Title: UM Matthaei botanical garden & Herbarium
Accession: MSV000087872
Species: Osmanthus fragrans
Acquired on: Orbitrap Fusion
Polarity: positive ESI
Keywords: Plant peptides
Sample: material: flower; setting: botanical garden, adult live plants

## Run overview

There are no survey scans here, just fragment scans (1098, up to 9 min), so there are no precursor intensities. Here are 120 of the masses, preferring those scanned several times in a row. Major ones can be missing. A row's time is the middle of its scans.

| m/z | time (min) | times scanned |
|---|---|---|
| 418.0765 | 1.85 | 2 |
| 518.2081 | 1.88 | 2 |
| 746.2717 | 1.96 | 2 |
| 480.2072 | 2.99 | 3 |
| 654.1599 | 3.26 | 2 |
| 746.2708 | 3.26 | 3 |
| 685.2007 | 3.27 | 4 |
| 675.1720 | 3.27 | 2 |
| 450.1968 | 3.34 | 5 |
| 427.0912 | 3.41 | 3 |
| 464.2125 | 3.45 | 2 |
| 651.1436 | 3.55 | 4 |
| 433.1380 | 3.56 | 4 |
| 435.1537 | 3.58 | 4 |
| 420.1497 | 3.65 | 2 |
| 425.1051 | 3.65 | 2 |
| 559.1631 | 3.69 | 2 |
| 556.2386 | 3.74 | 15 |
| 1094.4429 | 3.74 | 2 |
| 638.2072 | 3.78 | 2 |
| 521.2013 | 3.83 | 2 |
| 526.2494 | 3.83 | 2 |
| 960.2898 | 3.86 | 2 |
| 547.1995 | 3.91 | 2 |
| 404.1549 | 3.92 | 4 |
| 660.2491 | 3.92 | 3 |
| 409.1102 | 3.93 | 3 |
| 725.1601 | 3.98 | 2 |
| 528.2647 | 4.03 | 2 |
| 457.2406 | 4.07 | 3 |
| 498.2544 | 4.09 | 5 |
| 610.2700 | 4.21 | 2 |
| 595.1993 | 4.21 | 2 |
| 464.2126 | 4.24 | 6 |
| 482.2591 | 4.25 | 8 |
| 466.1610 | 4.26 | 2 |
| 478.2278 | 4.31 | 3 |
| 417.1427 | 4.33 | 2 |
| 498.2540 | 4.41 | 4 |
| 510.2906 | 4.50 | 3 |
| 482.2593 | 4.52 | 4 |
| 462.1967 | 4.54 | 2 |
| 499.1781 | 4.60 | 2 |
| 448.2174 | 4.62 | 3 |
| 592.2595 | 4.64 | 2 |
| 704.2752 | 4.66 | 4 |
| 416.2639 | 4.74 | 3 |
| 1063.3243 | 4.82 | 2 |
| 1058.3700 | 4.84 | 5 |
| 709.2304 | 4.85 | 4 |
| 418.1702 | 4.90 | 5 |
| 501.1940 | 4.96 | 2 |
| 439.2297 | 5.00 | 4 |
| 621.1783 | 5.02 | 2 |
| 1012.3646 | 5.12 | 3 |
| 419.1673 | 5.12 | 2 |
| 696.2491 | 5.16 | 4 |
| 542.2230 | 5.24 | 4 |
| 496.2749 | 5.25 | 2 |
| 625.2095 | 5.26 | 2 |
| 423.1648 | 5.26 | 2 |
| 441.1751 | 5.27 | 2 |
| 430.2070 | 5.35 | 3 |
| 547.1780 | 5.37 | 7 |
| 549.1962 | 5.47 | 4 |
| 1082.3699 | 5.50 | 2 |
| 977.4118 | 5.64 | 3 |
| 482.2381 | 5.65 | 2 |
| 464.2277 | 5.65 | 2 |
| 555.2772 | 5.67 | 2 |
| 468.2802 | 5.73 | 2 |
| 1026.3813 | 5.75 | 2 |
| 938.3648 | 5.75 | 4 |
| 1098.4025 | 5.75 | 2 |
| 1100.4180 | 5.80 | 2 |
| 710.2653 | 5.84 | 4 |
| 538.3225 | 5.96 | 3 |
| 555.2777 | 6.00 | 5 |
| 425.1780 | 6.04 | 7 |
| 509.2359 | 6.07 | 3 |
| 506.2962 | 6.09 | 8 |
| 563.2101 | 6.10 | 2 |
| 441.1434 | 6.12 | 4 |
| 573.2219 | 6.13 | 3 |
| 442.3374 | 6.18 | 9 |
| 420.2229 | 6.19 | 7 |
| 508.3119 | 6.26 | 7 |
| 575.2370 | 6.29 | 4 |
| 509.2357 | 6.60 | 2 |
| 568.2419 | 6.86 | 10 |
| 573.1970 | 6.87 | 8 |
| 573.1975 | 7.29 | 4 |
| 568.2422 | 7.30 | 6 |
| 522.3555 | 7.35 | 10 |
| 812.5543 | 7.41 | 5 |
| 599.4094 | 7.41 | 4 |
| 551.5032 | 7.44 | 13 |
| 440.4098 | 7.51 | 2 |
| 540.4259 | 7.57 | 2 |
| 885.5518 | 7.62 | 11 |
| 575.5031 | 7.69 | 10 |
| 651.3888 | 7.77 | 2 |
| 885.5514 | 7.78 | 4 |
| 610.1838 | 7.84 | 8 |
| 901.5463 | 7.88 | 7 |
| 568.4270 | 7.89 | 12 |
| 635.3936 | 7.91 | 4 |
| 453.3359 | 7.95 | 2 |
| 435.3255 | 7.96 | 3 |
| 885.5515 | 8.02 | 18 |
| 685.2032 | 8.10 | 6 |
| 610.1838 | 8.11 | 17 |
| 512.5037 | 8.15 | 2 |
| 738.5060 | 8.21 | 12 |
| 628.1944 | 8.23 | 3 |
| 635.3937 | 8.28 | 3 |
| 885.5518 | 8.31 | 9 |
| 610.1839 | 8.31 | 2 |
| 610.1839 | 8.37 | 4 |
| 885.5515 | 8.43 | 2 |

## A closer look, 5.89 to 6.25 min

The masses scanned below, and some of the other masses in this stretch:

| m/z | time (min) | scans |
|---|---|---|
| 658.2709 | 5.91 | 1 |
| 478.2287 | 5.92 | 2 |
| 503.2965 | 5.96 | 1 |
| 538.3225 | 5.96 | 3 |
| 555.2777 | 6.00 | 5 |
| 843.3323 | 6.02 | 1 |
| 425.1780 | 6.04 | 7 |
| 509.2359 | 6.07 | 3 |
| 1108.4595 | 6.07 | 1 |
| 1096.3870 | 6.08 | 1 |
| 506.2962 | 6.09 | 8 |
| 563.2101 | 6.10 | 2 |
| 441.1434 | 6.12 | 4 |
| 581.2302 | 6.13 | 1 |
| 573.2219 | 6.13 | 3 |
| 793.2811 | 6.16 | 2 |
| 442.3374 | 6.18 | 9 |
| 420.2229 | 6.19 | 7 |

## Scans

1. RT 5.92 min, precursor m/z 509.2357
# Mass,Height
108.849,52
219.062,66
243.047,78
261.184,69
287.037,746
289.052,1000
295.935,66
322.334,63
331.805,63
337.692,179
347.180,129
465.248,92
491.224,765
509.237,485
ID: Likely formula C24H38O10 ([M+Na]+, ion C24H38NaO10+).
Peak assignments: 219.062 C10H12NaO4+; 243.047 C8H12NaO7+; 261.184 C17H25O2+; 287.037 C9H12NaO9+; 289.052 C9H14NaO9+; 491.224 C24H36NaO9+; 509.237 precursor

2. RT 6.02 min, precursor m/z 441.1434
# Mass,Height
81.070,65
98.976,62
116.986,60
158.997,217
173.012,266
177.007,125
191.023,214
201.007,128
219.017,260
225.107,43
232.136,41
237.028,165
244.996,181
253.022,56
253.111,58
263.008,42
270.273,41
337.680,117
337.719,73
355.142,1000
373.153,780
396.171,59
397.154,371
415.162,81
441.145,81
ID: Neutral losses: CO2 to 397.154, C3H2O3 to 355.142. No confident formula. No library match.

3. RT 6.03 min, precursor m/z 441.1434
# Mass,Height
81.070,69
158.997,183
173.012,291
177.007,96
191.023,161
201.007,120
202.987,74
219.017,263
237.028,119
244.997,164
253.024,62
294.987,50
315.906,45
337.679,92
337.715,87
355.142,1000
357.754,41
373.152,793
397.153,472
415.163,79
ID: Neutral losses: CO2 to 397.153, C3H2O3 to 355.142. No confident formula. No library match.

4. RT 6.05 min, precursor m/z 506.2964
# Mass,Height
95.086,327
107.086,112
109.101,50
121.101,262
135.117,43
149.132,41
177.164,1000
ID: Likely formula C24H40O10 ([M+NH4]+, ion C24H44NO10+).
Possible structures for C24H40O10 [M+NH4]+ (probability): alpha-Ionol O-[arabinosyl-(1->6)-glucoside], CC1=CCCC(C)(C)C1C=CC(C)OC1OC(COC2OC(CO)C(O)C2O)C(O)C(O)C1O (23%); CC1=C(C=CC(C)OC2OC(COC3OCC(O)C(O)C3O)C(O)C(O)C2O)C(C)(C)CCC1 (in silico) (12%); not listed (65%)
Peak assignments: 95.086 C7H11+; 107.086 C8H11+; 109.101 C8H13+; 121.101 C9H13+; 135.117 C10H15+; 149.132 C11H17+; 177.164 C13H21+

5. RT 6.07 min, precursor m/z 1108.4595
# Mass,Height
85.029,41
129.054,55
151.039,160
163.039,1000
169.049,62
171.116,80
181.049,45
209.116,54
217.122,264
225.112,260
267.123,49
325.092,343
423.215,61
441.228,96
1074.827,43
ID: Fragments with one fitting formula: 171.116 C13H15+, 129.054 C6H9O3+. No confident formula. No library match.

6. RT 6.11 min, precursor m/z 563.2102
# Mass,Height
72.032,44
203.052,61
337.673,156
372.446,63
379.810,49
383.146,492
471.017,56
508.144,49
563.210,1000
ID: Tentative composition C26H36NaO12+.
Peak assignments: 203.052 C6H12NaO6+; 383.146 C20H24NaO6+; 563.210 precursor

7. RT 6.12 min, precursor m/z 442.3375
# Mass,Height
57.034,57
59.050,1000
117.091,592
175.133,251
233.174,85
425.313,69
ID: Likely PPG (7), CC(O)COC(C)COC(C)COC(C)COC(C)COC(C)COC(C)CO (C21H44O8, [M+NH4]+). Likely class: Organooxygen compounds.
Possible structures for C21H44O8 [M+NH4]+ (probability): PPG (7), CC(O)COC(C)COC(C)COC(C)COC(C)COC(C)COC(C)CO (86%); CC(O)COCC(C)OCC(C)OCC(C)OCC(C)OCC(C)OCC(C)O (3%); not listed (11%)
Peak assignments: 57.034 C3H5O+; 59.050 C3H7O+; 117.091 C6H13O2+; 175.133 C9H19O3+; 233.174 C12H25O4+

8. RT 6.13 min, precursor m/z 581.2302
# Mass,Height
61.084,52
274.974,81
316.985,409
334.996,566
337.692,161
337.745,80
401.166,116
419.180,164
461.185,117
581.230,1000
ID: Neutral losses: C6H12O6 to 401.166. Ranked ion formulas (unconfirmed): C22H37N4O14+, score 0.23. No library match.

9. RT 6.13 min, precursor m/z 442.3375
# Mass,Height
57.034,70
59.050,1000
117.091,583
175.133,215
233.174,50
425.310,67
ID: Likely PPG (7), CC(O)COC(C)COC(C)COC(C)COC(C)COC(C)COC(C)CO (C21H44O8, [M+NH4]+). Likely class: Organooxygen compounds.
Possible structures for C21H44O8 [M+NH4]+ (probability): PPG (7), CC(O)COC(C)COC(C)COC(C)COC(C)COC(C)COC(C)CO (86%); CC(O)COCC(C)OCC(C)OCC(C)OCC(C)OCC(C)OCC(C)O (3%); not listed (11%)
Peak assignments: 57.034 C3H5O+; 59.050 C3H7O+; 117.091 C6H13O2+; 175.133 C9H19O3+; 233.174 C12H25O4+; 425.310 C21H45O8+

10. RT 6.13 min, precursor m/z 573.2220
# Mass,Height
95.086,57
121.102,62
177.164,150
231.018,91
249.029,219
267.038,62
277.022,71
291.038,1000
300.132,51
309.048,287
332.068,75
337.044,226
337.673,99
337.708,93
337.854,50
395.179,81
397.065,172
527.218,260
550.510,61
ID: Fragments with one fitting formula: 121.102 C9H13+. Ranked ion formulas (unconfirmed): C24H37N4O10S+, score 0.12. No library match.

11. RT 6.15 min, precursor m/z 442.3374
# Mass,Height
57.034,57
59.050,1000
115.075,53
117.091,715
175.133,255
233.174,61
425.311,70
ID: Likely PPG (7), CC(O)COC(C)COC(C)COC(C)COC(C)COC(C)COC(C)CO (C21H44O8, [M+NH4]+). Likely class: Organooxygen compounds.
Possible structures for C21H44O8 [M+NH4]+ (probability): PPG (7), CC(O)COC(C)COC(C)COC(C)COC(C)COC(C)COC(C)CO (86%); CC(O)COCC(C)OCC(C)OCC(C)OCC(C)OCC(C)OCC(C)O (3%); not listed (11%)
Peak assignments: 57.034 C3H5O+; 59.050 C3H7O+; 115.075 C6H11O2+; 117.091 C6H13O2+; 175.133 C9H19O3+; 233.174 C12H25O4+; 425.311 C21H45O8+

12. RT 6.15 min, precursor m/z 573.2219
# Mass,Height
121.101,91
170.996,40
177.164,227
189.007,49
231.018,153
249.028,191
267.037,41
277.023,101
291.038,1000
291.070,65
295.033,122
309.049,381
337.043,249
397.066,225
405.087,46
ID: Fragments with one fitting formula: 121.101 C9H13+. Ranked ion formulas (unconfirmed): C24H37N4O10S+, score 0.09. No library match.

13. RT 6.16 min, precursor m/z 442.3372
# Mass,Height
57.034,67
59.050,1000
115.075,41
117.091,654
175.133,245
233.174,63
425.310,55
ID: Likely PPG (7), CC(O)COC(C)COC(C)COC(C)COC(C)COC(C)COC(C)CO (C21H44O8, [M+NH4]+). Likely class: Organooxygen compounds.
Possible structures for C21H44O8 [M+NH4]+ (probability): PPG (7), CC(O)COC(C)COC(C)COC(C)COC(C)COC(C)COC(C)CO (86%); CC(O)COCC(C)OCC(C)OCC(C)OCC(C)OCC(C)OCC(C)O (3%); not listed (11%)
Peak assignments: 57.034 C3H5O+; 59.050 C3H7O+; 115.075 C6H11O2+; 117.091 C6H13O2+; 175.133 C9H19O3+; 233.174 C12H25O4+; 425.310 C21H45O8+

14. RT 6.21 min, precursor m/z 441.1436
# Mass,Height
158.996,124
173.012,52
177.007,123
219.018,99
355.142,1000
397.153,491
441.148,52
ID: Neutral losses: CO2 to 397.153, C3H2O3 to 355.142. No confident formula. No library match.

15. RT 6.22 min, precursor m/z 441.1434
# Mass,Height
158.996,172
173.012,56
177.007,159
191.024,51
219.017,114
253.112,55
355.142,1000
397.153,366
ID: Neutral losses: CO2 to 397.153, C3H2O3 to 355.142. No confident formula. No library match.

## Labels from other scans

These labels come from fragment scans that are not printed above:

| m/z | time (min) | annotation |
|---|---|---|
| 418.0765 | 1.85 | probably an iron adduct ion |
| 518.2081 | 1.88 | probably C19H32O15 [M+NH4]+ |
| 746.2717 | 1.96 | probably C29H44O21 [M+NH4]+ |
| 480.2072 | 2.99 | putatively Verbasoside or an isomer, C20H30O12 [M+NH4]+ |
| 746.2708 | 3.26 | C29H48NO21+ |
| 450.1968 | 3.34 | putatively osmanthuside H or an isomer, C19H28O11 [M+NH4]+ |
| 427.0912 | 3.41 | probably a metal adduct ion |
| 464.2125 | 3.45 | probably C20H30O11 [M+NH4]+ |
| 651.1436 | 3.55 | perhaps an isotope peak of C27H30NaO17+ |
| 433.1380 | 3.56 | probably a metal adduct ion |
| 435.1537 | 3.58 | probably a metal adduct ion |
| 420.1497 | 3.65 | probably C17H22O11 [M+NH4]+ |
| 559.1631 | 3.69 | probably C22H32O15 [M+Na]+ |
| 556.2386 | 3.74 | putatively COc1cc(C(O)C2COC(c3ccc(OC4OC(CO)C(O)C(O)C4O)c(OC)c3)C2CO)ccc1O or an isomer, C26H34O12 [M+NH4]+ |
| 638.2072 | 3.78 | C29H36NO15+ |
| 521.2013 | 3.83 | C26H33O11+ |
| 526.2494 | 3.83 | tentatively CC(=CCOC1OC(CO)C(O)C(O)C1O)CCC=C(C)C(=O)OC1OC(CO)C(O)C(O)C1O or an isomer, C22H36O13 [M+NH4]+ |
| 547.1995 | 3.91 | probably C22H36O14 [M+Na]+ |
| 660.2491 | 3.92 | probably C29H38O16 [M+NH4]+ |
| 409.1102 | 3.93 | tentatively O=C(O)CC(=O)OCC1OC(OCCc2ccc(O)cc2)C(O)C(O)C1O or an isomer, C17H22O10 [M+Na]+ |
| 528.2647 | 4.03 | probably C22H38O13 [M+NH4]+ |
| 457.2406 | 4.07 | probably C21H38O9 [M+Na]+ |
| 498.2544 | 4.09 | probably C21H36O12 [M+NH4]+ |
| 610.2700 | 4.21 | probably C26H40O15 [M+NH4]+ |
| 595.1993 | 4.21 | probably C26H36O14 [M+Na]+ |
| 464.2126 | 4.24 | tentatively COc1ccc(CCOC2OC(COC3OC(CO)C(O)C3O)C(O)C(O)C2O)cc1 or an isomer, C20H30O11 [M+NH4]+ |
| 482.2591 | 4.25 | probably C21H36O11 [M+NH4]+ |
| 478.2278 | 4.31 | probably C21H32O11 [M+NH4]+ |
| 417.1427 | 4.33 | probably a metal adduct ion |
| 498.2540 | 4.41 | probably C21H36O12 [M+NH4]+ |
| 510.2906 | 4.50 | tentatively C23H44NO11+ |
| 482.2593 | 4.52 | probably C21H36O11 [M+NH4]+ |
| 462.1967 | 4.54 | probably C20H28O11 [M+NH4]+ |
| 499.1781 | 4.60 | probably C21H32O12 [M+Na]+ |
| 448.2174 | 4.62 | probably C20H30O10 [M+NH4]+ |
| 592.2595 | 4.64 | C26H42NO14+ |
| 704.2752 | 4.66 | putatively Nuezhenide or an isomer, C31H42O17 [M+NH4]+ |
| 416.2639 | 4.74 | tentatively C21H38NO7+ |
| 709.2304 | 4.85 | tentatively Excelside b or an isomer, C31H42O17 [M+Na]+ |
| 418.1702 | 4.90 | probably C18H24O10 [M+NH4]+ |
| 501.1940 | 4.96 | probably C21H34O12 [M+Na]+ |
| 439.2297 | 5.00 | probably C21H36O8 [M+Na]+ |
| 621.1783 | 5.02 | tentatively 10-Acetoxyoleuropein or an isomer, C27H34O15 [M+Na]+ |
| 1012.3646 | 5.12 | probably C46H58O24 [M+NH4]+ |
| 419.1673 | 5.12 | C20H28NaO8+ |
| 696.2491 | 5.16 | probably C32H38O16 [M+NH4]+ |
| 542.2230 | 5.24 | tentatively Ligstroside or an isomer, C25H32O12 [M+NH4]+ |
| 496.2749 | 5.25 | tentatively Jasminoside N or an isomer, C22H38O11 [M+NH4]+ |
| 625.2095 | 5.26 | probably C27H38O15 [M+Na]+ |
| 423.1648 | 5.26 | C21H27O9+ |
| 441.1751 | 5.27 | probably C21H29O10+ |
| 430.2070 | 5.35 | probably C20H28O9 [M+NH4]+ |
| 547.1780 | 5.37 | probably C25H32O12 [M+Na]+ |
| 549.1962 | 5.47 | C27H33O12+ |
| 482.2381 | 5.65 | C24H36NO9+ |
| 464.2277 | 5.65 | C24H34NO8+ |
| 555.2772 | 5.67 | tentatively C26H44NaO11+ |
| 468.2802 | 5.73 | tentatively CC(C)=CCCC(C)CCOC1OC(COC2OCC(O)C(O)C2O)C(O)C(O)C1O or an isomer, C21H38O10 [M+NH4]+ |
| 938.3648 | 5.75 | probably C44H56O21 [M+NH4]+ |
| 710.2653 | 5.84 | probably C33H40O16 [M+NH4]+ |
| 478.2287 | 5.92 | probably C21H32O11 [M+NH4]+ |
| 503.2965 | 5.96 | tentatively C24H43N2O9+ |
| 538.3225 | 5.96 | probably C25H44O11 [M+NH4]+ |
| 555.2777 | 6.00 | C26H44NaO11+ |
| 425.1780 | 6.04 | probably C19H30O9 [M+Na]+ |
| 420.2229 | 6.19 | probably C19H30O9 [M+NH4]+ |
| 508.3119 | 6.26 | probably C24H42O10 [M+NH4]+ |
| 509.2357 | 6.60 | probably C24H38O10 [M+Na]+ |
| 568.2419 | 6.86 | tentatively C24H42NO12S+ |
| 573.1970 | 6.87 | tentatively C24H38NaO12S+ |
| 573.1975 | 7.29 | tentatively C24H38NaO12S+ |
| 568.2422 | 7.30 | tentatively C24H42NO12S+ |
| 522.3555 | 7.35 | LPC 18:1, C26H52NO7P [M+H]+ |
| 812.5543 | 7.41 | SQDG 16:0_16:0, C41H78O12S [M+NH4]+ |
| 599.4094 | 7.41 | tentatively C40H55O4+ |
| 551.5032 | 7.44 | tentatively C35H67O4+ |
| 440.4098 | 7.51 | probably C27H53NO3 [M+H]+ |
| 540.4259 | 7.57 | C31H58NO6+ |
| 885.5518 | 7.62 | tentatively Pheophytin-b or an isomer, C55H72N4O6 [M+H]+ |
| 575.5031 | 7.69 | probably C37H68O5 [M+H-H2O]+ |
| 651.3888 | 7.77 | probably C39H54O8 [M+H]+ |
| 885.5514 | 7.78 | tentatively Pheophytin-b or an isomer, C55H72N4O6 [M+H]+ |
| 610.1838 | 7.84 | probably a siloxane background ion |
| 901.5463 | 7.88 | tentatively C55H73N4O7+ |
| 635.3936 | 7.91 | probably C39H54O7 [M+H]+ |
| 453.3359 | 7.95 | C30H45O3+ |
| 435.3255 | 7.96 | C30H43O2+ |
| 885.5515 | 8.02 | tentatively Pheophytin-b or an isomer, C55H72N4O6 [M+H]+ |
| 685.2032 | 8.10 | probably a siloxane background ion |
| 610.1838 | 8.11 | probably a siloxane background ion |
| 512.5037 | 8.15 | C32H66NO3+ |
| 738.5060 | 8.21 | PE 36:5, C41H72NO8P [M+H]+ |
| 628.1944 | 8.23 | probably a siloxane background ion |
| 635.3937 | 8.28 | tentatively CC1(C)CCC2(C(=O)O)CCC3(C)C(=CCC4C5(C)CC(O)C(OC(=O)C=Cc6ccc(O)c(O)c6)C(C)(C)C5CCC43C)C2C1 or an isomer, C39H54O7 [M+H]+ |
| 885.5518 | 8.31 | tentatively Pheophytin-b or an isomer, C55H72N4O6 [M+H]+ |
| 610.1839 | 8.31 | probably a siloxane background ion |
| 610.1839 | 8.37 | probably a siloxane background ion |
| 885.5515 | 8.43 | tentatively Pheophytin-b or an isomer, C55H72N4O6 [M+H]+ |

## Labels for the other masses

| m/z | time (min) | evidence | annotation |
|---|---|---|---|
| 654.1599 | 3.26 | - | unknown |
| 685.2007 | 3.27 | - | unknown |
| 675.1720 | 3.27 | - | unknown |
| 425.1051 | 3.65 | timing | probably [M+Na]+ of the molecule that gives 420.1497 (C17H22O11) |
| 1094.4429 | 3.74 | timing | probably [2M+NH4]+ of the molecule that gives 556.2386 (C26H34O12) |
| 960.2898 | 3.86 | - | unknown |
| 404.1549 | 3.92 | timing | probably [M+NH4]+ of the molecule that gives 409.1102 (C17H22O10) |
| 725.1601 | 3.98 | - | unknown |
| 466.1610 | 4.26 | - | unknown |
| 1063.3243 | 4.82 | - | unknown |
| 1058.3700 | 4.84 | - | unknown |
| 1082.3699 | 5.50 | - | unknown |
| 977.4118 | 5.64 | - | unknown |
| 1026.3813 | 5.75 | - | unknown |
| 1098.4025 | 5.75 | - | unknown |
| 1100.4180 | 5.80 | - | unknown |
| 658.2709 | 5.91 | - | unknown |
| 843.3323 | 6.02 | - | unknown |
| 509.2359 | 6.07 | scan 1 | probably C24H38O10 [M+Na]+ |
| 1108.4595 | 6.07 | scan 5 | unknown |
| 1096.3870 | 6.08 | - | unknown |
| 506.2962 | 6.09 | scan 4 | probably C24H40O10 [M+NH4]+ |
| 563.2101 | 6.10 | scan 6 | tentatively C26H36NaO12+ |
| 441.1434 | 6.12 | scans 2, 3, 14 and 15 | unknown |
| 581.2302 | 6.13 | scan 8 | unknown |
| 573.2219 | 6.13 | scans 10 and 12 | unknown |
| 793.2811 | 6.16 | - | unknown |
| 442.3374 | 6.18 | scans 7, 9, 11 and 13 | likely PPG (7), C21H44O8 [M+NH4]+, usually a lab contaminant |
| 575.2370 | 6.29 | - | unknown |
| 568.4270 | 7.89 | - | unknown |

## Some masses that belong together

- At 3.65 min, 2 masses probably come from one molecule, C17H22O11: 420.1497 [M+NH4]+ and 425.1051 [M+Na]+.
- At 3.74 min, 2 masses probably come from one molecule, putatively COc1cc(C(O)C2COC(c3ccc(OC4OC(CO)C(O)C(O)C4O)c(OC)c3)C2CO)ccc1O or an isomer (C26H34O12): 556.2386 [M+NH4]+ and 1094.4429 [2M+NH4]+.
- At 3.93 min, 2 masses probably come from one molecule, tentatively O=C(O)CC(=O)OCC1OC(OCCc2ccc(O)cc2)C(O)C(O)C1O or an isomer (C17H22O10): 409.1102 [M+Na]+ and 404.1549 [M+NH4]+.